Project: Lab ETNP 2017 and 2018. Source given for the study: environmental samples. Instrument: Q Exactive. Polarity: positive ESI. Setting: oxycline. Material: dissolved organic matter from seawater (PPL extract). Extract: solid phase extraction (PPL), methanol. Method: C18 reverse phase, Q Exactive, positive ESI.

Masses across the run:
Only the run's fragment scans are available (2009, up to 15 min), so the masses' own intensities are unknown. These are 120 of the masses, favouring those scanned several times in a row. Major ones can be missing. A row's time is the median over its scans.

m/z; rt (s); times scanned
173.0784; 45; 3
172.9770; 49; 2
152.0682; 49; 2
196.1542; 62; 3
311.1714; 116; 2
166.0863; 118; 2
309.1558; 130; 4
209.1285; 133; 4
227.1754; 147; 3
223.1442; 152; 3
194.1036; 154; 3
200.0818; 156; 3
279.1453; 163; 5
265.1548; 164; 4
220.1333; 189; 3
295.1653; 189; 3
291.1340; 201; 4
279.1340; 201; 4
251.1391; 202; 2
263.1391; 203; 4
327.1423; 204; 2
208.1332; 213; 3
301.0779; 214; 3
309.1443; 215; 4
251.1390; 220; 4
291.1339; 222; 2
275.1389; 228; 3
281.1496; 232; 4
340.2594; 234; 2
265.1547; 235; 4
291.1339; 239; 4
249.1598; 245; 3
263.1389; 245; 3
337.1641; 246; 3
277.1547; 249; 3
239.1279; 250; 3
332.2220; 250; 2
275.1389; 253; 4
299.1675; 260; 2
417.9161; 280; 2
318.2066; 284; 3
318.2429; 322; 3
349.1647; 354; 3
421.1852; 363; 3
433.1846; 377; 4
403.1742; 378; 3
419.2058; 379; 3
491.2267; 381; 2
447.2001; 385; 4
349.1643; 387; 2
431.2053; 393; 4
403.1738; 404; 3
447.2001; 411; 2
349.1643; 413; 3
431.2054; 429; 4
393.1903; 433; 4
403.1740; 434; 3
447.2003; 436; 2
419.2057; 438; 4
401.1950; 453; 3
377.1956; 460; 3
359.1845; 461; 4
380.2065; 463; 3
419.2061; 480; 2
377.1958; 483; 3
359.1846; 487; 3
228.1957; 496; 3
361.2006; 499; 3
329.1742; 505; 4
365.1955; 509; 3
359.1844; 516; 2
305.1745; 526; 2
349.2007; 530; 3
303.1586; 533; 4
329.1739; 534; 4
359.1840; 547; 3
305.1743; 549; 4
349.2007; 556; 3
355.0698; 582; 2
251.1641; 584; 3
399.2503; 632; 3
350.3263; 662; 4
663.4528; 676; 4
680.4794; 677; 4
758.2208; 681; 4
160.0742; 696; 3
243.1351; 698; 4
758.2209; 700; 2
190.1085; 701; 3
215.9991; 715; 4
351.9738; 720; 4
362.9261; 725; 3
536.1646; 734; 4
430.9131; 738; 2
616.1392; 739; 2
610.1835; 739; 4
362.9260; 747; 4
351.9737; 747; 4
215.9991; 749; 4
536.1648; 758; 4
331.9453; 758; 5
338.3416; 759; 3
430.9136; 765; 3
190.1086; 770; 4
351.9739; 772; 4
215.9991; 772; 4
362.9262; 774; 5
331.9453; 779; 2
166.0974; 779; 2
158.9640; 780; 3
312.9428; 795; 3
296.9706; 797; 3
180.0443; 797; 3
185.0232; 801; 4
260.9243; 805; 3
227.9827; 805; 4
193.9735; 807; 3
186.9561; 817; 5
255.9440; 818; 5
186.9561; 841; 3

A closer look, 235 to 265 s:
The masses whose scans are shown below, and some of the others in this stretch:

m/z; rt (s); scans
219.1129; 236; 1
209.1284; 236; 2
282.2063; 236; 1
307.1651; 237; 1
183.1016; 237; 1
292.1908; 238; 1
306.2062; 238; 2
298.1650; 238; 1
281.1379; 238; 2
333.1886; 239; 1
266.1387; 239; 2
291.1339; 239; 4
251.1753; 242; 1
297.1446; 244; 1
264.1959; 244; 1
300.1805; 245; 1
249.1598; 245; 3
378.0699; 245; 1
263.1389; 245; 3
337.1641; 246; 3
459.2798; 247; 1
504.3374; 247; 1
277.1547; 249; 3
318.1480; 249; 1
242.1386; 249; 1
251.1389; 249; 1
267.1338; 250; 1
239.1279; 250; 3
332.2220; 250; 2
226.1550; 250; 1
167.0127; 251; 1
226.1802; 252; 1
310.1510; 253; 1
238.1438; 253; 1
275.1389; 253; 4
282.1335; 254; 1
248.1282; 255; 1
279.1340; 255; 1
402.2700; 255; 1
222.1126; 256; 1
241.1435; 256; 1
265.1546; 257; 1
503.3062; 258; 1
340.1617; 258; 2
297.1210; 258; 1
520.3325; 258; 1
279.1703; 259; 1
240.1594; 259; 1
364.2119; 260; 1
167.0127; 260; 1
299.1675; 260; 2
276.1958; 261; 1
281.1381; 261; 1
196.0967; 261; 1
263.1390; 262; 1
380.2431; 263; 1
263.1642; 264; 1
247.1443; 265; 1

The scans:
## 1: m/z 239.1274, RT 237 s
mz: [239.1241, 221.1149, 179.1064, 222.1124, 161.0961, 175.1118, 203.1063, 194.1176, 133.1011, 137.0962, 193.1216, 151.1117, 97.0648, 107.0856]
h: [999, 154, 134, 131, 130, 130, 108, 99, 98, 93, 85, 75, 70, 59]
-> Losses from the precursor: 2 H2O to 203.1063, CH2O2 to 193.1216, C2H4O2 to 179.1064, CH2O2 + H2O to 175.1118. By mass alone: 151.1117 C10H15O+, 137.0962 C9H13O+, 133.1011 C10H13+, 107.0856 C8H11+, 97.0648 C6H9O+.

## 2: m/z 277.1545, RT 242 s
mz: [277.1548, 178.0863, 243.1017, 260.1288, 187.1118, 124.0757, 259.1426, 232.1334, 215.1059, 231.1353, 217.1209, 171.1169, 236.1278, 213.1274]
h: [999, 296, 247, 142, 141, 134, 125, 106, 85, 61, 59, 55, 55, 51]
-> The ion is C15H21N2O3+.
Annotated peaks: 124.0757: C7H10NO+ loss of C8H11NO2; 171.1169: C13H15+ loss of C2H6N2O3; 178.0863: C10H12NO2+ loss of C5H9NO; 187.1118: C13H15O+ loss of C2H6N2O2; 215.1059: C14H15O2+ loss of CH6N2O; 232.1334: C14H18NO2+ loss of CH3NO; 236.1278: C13H18NO3+ loss of C2H3N; 260.1288: C15H18NO3+ loss of NH3; 277.1548: C15H21N2O3+ (precursor)

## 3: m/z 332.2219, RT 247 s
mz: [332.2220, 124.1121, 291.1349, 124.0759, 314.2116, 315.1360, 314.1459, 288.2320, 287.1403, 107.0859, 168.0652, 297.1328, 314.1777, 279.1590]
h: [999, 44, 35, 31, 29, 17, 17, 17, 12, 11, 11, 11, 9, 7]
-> The ion is C20H30NO3+.
Annotated peaks: 107.0859: C8H11+; 124.0759: C7H10NO+; 124.1121: C8H14N+; 168.0652: C8H10NO3+ loss of C12H20; 288.2320: C19H30NO+ loss of CO2; 314.2116: C20H28NO2+ loss of H2O; 332.2220: C20H30NO3+ (precursor)

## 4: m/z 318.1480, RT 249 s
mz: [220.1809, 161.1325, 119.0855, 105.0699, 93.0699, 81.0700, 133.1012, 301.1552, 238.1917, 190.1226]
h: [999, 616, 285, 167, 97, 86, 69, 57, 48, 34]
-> By mass alone: 161.1325 C12H17+, 133.1012 C10H13+, 119.0855 C9H11+, 105.0699 C8H9+, 93.0699 C7H9+, 81.0700 C6H9+. Ranked ion formulas (unconfirmed): C13H24N3O4S+, score 0.40.

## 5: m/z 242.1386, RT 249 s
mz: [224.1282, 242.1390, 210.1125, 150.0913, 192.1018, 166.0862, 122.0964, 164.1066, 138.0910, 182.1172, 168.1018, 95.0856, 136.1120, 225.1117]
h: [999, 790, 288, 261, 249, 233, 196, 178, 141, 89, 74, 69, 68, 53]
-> Likely formula C12H19NO4 ([M+H]+, ion C12H20NO4+).
Annotated peaks: 95.0856: C7H11+ loss of C5H9NO4; 122.0964: C8H12N+ loss of C4H8O4; 136.1120: C9H14N+ loss of C3H6O4; 138.0910: C8H12NO+ loss of C4H8O3; 150.0913: C9H12NO+ loss of C3H8O3; 164.1066: C10H14NO+ loss of C2H6O3; 166.0862: C9H12NO2+ loss of C3H8O2; 168.1018: C9H14NO2+ loss of C3H6O2; 182.1172: C10H16NO2+ loss of C2H4O2; 192.1018: C11H14NO2+; 210.1125: C11H16NO3+ loss of CH4O; 224.1282: C12H18NO3+ loss of H2O; 225.1117: C12H17O4+ loss of NH3; 242.1390: C12H20NO4+ (precursor)

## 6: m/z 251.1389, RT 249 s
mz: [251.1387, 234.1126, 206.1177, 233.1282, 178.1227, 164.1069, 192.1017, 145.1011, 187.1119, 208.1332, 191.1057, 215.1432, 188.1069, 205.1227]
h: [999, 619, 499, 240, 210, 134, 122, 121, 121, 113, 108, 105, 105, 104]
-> Likely formula C13H18N2O3 ([M+H]+, ion C13H19N2O3+).
Annotated peaks: 145.1011: C11H13+ loss of C2H6N2O3; 164.1069: C10H14NO+ loss of C3H5NO2; 178.1227: C11H16NO+ loss of C2H3NO2; 188.1069: C12H14NO+ loss of CH5NO2; 191.1057: C12H15O2+ loss of CH4N2O; 192.1017: C11H14NO2+ loss of C2H5NO; 206.1177: C12H16NO2+ loss of CH3NO; 208.1332: C12H18NO2+ loss of HNCO; 233.1282: C13H17N2O2+ loss of H2O; 234.1126: C13H16NO3+ loss of NH3; 251.1387: C13H19N2O3+ (precursor)

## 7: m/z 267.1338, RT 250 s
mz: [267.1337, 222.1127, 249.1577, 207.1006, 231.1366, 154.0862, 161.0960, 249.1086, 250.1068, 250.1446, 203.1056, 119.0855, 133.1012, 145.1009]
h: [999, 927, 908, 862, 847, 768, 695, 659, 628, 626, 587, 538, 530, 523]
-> The ion is C13H19N2O4+. This scan alone may not settle the call.
Annotated peaks: 119.0855: C9H11+ loss of C4H8N2O4; 133.1012: C10H13+ loss of C3H6N2O4; 145.1009: C11H13+ loss of C2H6N2O4; 154.0862: C8H12NO2+ loss of C5H7NO2; 161.0960: C11H13O+ loss of C2H6N2O3; 207.1006: C12H15O3+ loss of CH4N2O; 222.1127: C12H16NO3+ loss of CH3NO; 250.1068: C13H16NO4+ loss of NH3; 267.1337: C13H19N2O4+ (precursor)

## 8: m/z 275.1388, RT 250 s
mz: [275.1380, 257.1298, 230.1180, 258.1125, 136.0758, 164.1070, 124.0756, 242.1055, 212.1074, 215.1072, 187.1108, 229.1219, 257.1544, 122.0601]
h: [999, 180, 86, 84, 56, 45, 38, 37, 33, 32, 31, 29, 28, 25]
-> The ion is C15H19N2O3+.
Annotated peaks: 122.0601: C7H8NO+ loss of C8H11NO2; 124.0756: C7H10NO+ loss of C8H9NO2; 136.0758: C8H10NO+ loss of C7H9NO2; 164.1070: C10H14NO+ loss of C5H5NO2; 187.1108: C13H15O+ loss of C2H4N2O2; 212.1074: C14H14NO+ loss of CH5NO2; 215.1072: C14H15O2+ loss of CH4N2O; 230.1180: C14H16NO2+ loss of CH3NO; 242.1055: C14H14N2O2+•; 258.1125: C15H16NO3+ loss of NH3; 275.1380: C15H19N2O3+ (precursor)

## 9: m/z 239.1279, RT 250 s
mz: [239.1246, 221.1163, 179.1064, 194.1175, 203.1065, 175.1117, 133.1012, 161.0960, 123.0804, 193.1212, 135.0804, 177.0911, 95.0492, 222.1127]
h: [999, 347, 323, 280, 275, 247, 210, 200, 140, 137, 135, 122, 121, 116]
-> Losses from the precursor: 2 H2O to 203.1065, C2H4O2 to 179.1064, CH2O2 + H2O to 175.1117. By mass alone: 135.0804 C9H11O+, 133.1012 C10H13+, 123.0804 C8H11O+, 95.0492 C6H7O+.

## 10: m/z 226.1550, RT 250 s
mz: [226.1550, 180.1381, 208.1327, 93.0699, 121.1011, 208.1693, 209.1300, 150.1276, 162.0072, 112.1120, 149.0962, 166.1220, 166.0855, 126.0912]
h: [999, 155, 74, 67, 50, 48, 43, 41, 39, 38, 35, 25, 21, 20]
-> Best ion formula, uncertain: C11H20N3O2+. The call may need more than this one scan.

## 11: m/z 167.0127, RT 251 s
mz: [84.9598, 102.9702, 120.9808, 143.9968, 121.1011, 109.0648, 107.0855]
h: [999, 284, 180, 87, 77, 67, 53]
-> Reads as inorganic or metal-containing ion.

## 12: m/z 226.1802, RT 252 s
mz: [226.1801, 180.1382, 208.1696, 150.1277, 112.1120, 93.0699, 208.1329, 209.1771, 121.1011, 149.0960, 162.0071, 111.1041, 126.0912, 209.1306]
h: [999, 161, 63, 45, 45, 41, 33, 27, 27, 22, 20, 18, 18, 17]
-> The ion is C13H24NO2+.
Annotated peaks: 93.0699: C7H9+ loss of C6H15NO2; 112.1120: C7H14N+ loss of C6H10O2; 121.1011: C9H13+ loss of C4H11NO2; 126.0912: C7H12NO+ loss of C6H12O; 149.0960: C10H13O+; 150.1277: C10H16N+ loss of C3H8O2; 180.1382: C11H18NO+ loss of C2H6O; 208.1696: C13H22NO+ loss of H2O; 226.1801: C13H24NO2+ (precursor)

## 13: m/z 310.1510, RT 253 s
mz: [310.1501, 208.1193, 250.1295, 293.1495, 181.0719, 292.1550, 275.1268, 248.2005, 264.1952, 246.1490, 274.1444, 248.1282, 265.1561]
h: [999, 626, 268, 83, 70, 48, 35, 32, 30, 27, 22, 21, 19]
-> Best ion formula, uncertain: C13H20N5O4+.
Annotated peaks: 181.0719: C7H9N4O2+ loss of C6H11NO2; 208.1193: C9H14N5O+ loss of C4H6O3; 250.1295: C11H16N5O2+ loss of C2H4O2; 310.1501: C13H20N5O4+ (precursor)

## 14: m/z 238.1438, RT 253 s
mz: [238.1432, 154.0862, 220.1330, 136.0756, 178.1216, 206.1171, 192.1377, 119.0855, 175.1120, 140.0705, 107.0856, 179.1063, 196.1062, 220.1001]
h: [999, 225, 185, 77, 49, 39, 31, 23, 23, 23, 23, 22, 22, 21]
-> The ion is C13H20NO3+.
Annotated peaks: 107.0856: C8H11+ loss of C5H9NO3; 119.0855: C9H11+ loss of C4H9NO3; 136.0756: C8H10NO+ loss of C5H10O2; 140.0705: C7H10NO2+ loss of C6H10O; 154.0862: C8H12NO2+ loss of C5H8O; 175.1120: C12H15O+ loss of CH5NO2; 179.1063: C11H15O2+ loss of C2H5NO; 192.1377: C12H18NO+ loss of CH2O2; 206.1171: C12H16NO2+ loss of CH4O; 220.1330: C13H18NO2+ loss of H2O; 238.1432: C13H20NO3+ (precursor)

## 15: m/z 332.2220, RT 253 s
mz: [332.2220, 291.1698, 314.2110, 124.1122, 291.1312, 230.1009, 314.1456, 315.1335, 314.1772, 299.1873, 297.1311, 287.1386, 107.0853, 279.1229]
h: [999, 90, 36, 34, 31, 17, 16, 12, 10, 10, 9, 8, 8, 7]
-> The ion is C20H30NO3+. This scan alone may not settle the call.

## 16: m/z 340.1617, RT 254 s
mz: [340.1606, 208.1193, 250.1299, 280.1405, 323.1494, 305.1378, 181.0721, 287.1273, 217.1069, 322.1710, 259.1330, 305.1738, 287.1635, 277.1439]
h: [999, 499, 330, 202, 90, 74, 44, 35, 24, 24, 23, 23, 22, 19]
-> Losses from the precursor: C2H4O2 to 280.1405, C5H8O4 to 208.1193.

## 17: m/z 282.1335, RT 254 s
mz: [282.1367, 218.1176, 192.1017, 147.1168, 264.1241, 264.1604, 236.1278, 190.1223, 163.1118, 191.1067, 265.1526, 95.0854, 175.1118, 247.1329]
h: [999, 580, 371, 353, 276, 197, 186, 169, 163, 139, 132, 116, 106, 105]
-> The ion is C14H20NO5+.
Annotated peaks: 95.0854: C7H11+ loss of C7H9NO5; 147.1168: C11H15+ loss of C3H5NO5; 163.1118: C11H15O+ loss of C3H5NO4; 175.1118: C12H15O+ loss of C2H5NO4; 190.1223: C12H16NO+ loss of C2H4O4; 191.1067: C12H15O2+ loss of C2H5NO3; 192.1017: C11H14NO2+ loss of C3H6O3; 218.1176: C13H16NO2+ loss of CH2O2 + H2O; 236.1278: C13H18NO3+ loss of CH2O2; 282.1367: C14H20NO5+ (precursor)

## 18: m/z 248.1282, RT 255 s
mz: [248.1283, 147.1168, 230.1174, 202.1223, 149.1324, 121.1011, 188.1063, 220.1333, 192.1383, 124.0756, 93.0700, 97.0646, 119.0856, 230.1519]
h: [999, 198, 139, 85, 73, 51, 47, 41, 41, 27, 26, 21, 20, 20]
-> The ion is C14H18NO3+.
Annotated peaks: 93.0700: C7H9+ loss of C7H9NO3; 97.0646: C6H9O+ loss of C8H9NO2; 119.0856: C9H11+ loss of C5H7NO3; 121.1011: C9H13+ loss of C5H5NO3; 124.0756: C7H10NO+ loss of C7H8O2; 147.1168: C11H15+ loss of C3H3NO3; 149.1324: C11H17+ loss of C3HNO3; 188.1063: C12H14NO+ loss of C2H4O2; 192.1383: C12H18NO+ loss of C2O2; 202.1223: C13H16NO+ loss of CH2O2; 220.1333: C13H18NO2+ loss of CO; 230.1174: C14H16NO2+ loss of H2O; 248.1283: C14H18NO3+ (precursor)

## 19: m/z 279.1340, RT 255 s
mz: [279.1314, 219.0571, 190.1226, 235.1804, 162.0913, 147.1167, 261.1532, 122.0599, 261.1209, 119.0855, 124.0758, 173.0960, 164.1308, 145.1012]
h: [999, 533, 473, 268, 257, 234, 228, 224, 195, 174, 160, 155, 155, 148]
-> Best ion formula, uncertain: C14H19N2O4+. This scan alone may not settle the call.
Annotated peaks: 119.0855: C9H11+ loss of C5H8N2O4; 122.0599: C7H8NO+ loss of C7H11NO3; 124.0758: C7H10NO+ loss of C7H9NO3; 145.1012: C11H13+ loss of C3H6N2O4; 147.1167: C11H15+ loss of C3H4N2O4; 162.0913: C10H12NO+ loss of C4H7NO3; 164.1308: C10H16N2+•; 173.0960: C12H13O+ loss of C2H6N2O3; 190.1226: C12H16NO+ loss of C2H3NO3; 279.1314: C14H19N2O4+ (precursor)

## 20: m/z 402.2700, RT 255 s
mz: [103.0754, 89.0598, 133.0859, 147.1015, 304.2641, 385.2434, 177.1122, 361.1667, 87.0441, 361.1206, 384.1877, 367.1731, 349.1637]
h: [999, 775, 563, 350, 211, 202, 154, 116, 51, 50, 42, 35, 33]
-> [M+NH4]+ of C17H36O9, probably COCCOCCOCCOCCOCCOCCOCCOCCO. Class: Organooxygen compounds.
Possible structures for C17H36O9 [M+NH4]+ (probability): COCCOCCOCCOCCOCCOCCOCCOCCO (0.75); other (0.25)
Annotated peaks: 87.0441: C4H7O2+; 89.0598: C4H9O2+; 103.0754: C5H11O2+; 133.0859: C6H13O3+; 147.1015: C7H15O3+; 177.1122: C8H17O4+; 385.2434: C17H37O9+ loss of NH3

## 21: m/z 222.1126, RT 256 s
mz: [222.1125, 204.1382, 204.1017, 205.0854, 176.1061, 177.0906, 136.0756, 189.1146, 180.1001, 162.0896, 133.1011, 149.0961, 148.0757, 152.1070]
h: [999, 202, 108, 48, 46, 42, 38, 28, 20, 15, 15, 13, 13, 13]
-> The ion is C12H16NO3+. May be an in-source fragment.
Annotated peaks: 133.1011: C10H13+ loss of C2H3NO3; 136.0756: C8H10NO+ loss of C4H6O2; 148.0757: C9H10NO+ loss of C3H6O2; 149.0961: C10H13O+ loss of C2H3NO2; 152.1070: C9H14NO+ loss of C3H2O2; 176.1061: C11H14NO+ loss of CH2O2; 177.0906: C11H13O2+ loss of CH3NO; 204.1017: C12H14NO2+ loss of H2O; 205.0854: C12H13O3+ loss of NH3; 222.1125: C12H16NO3+ (precursor)

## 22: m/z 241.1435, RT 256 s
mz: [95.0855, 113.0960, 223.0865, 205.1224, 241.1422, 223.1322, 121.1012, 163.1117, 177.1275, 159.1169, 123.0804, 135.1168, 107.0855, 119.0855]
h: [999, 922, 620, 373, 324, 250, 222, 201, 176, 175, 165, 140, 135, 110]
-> Likely formula C13H20O4 ([M+H]+, ion C13H21O4+).
Annotated peaks: 95.0855: C7H11+ loss of C6H10O4; 107.0855: C8H11+ loss of C5H10O4; 113.0960: C7H13O+ loss of C6H8O3; 119.0855: C9H11+ loss of C4H10O4; 121.1012: C9H13+ loss of C4H8O4; 123.0804: C8H11O+ loss of C5H10O3; 135.1168: C10H15+ loss of C3H6O4; 159.1169: C12H15+; 163.1117: C11H15O+ loss of C2H6O3; 177.1275: C12H17O+ loss of CH2O2 + H2O; 205.1224: C13H17O2+ loss of 2 H2O; 223.1322: C13H19O3+ loss of H2O; 241.1422: C13H21O4+ (precursor)

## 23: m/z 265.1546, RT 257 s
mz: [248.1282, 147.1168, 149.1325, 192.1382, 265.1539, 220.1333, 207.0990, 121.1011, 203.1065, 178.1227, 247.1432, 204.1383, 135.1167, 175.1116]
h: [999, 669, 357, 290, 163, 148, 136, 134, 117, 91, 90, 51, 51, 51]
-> The ion is C14H21N2O3+.
Annotated peaks: 121.1011: C9H13+ loss of C5H8N2O3; 135.1167: C10H15+ loss of C4H6N2O3; 147.1168: C11H15+ loss of C3H6N2O3; 149.1325: C11H17+ loss of C3H4N2O3; 175.1116: C12H15O+ loss of C2H6N2O2; 178.1227: C11H16NO+ loss of C3H5NO2; 192.1382: C12H18NO+ loss of C2H3NO2; 203.1065: C13H15O2+ loss of CH6N2O; 204.1383: C13H18NO+ loss of CH3NO2; 220.1333: C13H18NO2+ loss of CH3NO; 247.1432: C14H19N2O2+ loss of H2O; 248.1282: C14H18NO3+ loss of NH3; 265.1539: C14H21N2O3+ (precursor)

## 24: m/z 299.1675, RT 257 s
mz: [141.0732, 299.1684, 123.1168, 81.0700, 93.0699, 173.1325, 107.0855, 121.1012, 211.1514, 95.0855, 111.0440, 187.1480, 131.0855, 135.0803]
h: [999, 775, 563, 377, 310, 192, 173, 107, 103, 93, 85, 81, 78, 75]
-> Ranked ion formulas (unconfirmed): C16H27O3S+, score 0.85. Under C16H27O3S+: peaks explained: 211.1514 C13H23S+, 187.1480 C14H19+, 173.1325 C13H17+, 141.0732 C8H13S+, 135.0803 C9H11O+, 131.0855 C10H11+, 123.1168 C9H15+, 121.1012 C9H13+, 111.0440 C6H7O2+, 107.0855 C8H11+, 95.0855 C7H11+, 93.0699 C7H9+, 81.0700 C6H9+.

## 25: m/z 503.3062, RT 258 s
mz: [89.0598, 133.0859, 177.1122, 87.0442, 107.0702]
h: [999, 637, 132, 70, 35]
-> C22H46O12, seen as [M+H]+. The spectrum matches undecaethylene glycol, OCCOCCOCCOCCOCCOCCOCCOCCOCCOCCOCCO (MSI level 2). Class: Organooxygen compounds.
Annotated peaks: 87.0442: C4H7O2+; 89.0598: C4H9O2+; 107.0702: C4H11O3+; 133.0859: C6H13O3+; 177.1122: C8H17O4+

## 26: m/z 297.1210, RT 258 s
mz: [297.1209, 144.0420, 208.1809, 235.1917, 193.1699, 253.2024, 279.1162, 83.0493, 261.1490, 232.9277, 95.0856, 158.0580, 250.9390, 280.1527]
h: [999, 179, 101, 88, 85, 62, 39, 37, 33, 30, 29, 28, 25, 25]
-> The ion is C15H18N2NaO3+. This ion alone may not settle the call.

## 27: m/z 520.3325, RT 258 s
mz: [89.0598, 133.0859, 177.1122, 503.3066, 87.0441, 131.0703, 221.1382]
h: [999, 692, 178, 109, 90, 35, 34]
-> Appears at about the same time as scan 25, and together they fit one molecule, C22H46O12, as [M+H]+ there and [M+NH4]+ here. Neutral formula C22H46O12 ([M+NH4]+); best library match undecaethylene glycol, SMILES C(COCCO)OCCOCCOCCOCCOCCOCCOCCOCCOCCO. Class: Organic oxygen compounds > Organooxygen compounds.
Annotated peaks: 87.0441: C4H7O2+; 89.0598: C4H9O2+; 131.0703: C6H11O3+; 133.0859: C6H13O3+; 177.1122: C8H17O4+; 221.1382: C10H21O5+; 503.3066: C22H47O12+ loss of NH3

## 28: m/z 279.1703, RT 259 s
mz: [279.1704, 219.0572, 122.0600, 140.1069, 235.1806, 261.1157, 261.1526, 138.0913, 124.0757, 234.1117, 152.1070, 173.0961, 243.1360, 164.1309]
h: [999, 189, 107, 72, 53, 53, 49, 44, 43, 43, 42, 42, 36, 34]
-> Likely formula C15H22N2O3 ([M+H]+, ion C15H23N2O3+). Class: Carboxylic acids and derivatives. This scan alone may not settle the call.
Annotated peaks: 122.0600: C7H8NO+ loss of C8H15NO2; 124.0757: C7H10NO+ loss of C8H13NO2; 138.0913: C8H12NO+ loss of C7H11NO2; 140.1069: C8H14NO+ loss of C7H9NO2; 152.1070: C9H14NO+ loss of C6H9NO2; 164.1309: C10H16N2+•; 173.0961: C12H13O+ loss of C3H10N2O2; 234.1117: C13H16NO3+ loss of C2H7N; 235.1806: C14H23N2O+ loss of CO2; 279.1704: C15H23N2O3+ (precursor)

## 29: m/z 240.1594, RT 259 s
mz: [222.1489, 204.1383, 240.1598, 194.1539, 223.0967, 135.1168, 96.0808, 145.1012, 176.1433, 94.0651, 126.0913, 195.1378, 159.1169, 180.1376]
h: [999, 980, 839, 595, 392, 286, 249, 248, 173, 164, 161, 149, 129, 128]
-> The ion is C13H22NO3+.
Annotated peaks: 94.0651: C6H8N+ loss of C7H14O3; 96.0808: C6H10N+ loss of C7H12O3; 126.0913: C7H12NO+ loss of C6H10O2; 135.1168: C10H15+ loss of C3H7NO3; 145.1012: C11H13+; 159.1169: C12H15+; 176.1433: C12H18N+ loss of CH2O2 + H2O; 180.1376: C11H18NO+ loss of C2H4O2; 194.1539: C12H20NO+ loss of CH2O2; 195.1378: C12H19O2+ loss of CH3NO; 204.1383: C13H18NO+ loss of 2 H2O; 222.1489: C13H20NO2+ loss of H2O; 240.1598: C13H22NO3+ (precursor)

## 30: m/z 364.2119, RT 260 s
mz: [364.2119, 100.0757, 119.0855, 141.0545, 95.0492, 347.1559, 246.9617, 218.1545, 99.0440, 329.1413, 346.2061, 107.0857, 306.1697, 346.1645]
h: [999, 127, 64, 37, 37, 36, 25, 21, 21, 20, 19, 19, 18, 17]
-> The ion is C20H30NO5+.
Annotated peaks: 95.0492: C6H7O+; 99.0440: C5H7O2+; 100.0757: C5H10NO+; 107.0857: C8H11+; 119.0855: C9H11+; 141.0545: C7H9O3+; 218.1545: C14H20NO+ loss of C6H10O4; 306.1697: C17H24NO4+ loss of C3H6O; 364.2119: C20H30NO5+ (precursor)

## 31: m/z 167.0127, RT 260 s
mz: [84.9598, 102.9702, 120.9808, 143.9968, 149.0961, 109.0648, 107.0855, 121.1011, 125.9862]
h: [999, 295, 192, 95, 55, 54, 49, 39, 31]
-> Reads as inorganic or metal-containing ion.

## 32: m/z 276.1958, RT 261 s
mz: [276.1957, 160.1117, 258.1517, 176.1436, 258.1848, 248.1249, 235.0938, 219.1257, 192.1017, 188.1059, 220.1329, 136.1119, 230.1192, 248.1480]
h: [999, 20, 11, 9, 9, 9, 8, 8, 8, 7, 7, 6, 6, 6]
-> Likely formula C17H25NO2 ([M+H]+, ion C17H26NO2+).
Annotated peaks: 136.1119: C9H14N+ loss of C8H12O2; 160.1117: C11H14N+ loss of C6H12O2; 176.1436: C12H18N+ loss of C5H8O2; 192.1017: C11H14NO2+ loss of C6H12; 219.1257: C13H17NO2+•; 220.1329: C13H18NO2+ loss of C4H8; 258.1848: C17H24NO+ loss of H2O; 276.1957: C17H26NO2+ (precursor)

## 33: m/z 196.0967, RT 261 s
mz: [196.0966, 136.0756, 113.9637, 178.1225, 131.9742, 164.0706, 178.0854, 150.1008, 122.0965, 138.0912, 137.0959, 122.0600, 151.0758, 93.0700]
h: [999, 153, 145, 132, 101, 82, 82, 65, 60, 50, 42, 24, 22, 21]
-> The ion is C10H14NO3+.
Annotated peaks: 93.0700: C7H9+ loss of C3H5NO3; 122.0600: C7H8NO+ loss of C3H6O2; 122.0965: C8H12N+ loss of C2H2O3; 136.0756: C8H10NO+ loss of C2H4O2; 137.0959: C9H13O+ loss of CHNO2; 138.0912: C8H12NO+ loss of C2H2O2; 151.0758: C9H11O2+ loss of CH3NO; 164.0706: C9H10NO2+ loss of CH4O; 178.0854: C10H12NO2+ loss of H2O; 196.0966: C10H14NO3+ (precursor)

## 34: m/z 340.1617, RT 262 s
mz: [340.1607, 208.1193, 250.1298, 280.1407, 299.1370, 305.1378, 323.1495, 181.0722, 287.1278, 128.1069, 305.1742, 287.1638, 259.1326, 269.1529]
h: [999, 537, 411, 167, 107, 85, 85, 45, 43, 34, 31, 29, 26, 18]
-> Losses from the precursor: C2H4O2 to 280.1407, C5H8O4 to 208.1193. By mass alone: 128.1069 C7H14NO+.

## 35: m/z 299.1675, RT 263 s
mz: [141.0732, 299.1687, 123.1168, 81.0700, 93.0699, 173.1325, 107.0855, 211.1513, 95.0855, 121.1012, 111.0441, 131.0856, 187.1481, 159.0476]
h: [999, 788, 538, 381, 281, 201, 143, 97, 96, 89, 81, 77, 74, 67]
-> Ranked ion formulas (unconfirmed): C16H27O3S+, score 0.85. Under C16H27O3S+: peaks explained: 211.1513 C13H23S+, 187.1481 C14H19+, 173.1325 C13H17+, 159.0476 C7H11O2S+, 141.0732 C8H13S+, 131.0856 C10H11+, 123.1168 C9H15+, 121.1012 C9H13+, 111.0441 C6H7O2+, 107.0855 C8H11+, 95.0855 C7H11+, 93.0699 C7H9+, 81.0700 C6H9+.

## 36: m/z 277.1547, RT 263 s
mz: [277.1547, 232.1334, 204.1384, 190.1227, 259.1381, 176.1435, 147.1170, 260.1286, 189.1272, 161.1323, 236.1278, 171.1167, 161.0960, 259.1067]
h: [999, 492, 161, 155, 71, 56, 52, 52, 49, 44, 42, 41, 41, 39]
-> Likely formula C15H20N2O3 ([M+H]+, ion C15H21N2O3+).
Annotated peaks: 147.1170: C11H15+ loss of C4H6N2O3; 161.0960: C11H13O+ loss of C4H8N2O2; 161.1323: C12H17+ loss of C3H4N2O3; 171.1167: C13H15+ loss of C2H6N2O3; 176.1435: C12H18N+ loss of C3H3NO3; 189.1272: C13H17O+ loss of C2H4N2O2; 190.1227: C12H16NO+ loss of C3H5NO2; 204.1384: C13H18NO+ loss of C2H3NO2; 232.1334: C14H18NO2+ loss of CH3NO; 236.1278: C13H18NO3+ loss of C2H3N; 260.1286: C15H18NO3+ loss of NH3; 277.1547: C15H21N2O3+ (precursor)

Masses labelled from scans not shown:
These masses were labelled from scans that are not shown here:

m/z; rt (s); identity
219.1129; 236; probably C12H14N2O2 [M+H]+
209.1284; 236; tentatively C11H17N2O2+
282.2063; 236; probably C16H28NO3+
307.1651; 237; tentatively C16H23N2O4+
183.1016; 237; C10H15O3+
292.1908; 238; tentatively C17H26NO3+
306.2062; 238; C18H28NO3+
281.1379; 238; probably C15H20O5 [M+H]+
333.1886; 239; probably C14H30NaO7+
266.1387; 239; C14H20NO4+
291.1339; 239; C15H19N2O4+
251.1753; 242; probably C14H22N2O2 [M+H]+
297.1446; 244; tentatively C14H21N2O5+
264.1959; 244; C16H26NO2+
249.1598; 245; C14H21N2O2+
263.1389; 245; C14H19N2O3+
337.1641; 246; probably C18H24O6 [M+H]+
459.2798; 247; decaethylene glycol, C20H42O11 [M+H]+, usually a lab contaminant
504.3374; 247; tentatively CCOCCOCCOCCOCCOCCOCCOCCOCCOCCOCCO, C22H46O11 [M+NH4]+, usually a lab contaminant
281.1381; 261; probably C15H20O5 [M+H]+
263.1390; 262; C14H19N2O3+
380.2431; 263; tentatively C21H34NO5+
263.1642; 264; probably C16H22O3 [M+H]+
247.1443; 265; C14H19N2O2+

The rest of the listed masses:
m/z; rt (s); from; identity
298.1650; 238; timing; probably [M+NH4]+ of the molecule that gives 281.1379 (C15H20O5)
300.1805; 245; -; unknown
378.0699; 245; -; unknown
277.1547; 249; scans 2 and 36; probably C15H20N2O3 [M+H]+
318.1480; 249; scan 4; unknown
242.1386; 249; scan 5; probably C12H19NO4 [M+H]+
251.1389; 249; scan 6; probably C13H18N2O3 [M+H]+
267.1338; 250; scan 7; probably C13H19N2O4+
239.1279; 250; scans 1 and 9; unknown
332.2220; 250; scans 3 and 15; C20H30NO3+
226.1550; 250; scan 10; tentatively C11H20N3O2+
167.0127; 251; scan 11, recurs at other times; probably an inorganic or metal-containing ion (perhaps background, or a peak's tail)
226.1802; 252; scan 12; C13H24NO2+
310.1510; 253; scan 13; tentatively C13H20N5O4+
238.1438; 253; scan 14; C13H20NO3+
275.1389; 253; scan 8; C15H19N2O3+
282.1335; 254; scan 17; C14H20NO5+
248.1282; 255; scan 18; C14H18NO3+
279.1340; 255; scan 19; tentatively C14H19N2O4+
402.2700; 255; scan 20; likely COCCOCCOCCOCCOCCOCCOCCOCCO, C17H36O9 [M+NH4]+, usually a lab contaminant
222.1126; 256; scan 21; C12H16NO3+
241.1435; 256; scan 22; probably C13H20O4 [M+H]+
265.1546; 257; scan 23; C14H21N2O3+
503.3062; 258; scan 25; putatively undecaethylene glycol, C22H46O12 [M+H]+, usually a lab contaminant
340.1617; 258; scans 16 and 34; unknown
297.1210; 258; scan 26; probably C15H18N2NaO3+
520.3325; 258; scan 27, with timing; probably [M+NH4]+ of the molecule that gives 503.3062 (putatively undecaethylene glycol), usually a lab contaminant
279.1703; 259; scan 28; probably C15H22N2O3 [M+H]+
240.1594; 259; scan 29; C13H22NO3+
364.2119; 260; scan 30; C20H30NO5+
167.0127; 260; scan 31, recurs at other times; probably an inorganic or metal-containing ion (perhaps background, or a peak's tail)
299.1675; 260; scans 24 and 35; unknown
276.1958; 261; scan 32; probably C17H25NO2 [M+H]+
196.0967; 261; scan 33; C10H14NO3+

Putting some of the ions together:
- At 238 s, 2 masses probably come from one molecule, C15H20O5: 281.1379 [M+H]+ and 298.1650 [M+NH4]+.
- At 258 s, 2 masses probably come from one molecule, putatively undecaethylene glycol (C22H46O12), usually a lab contaminant: 503.3062 [M+H]+ and 520.3325 [M+NH4]+.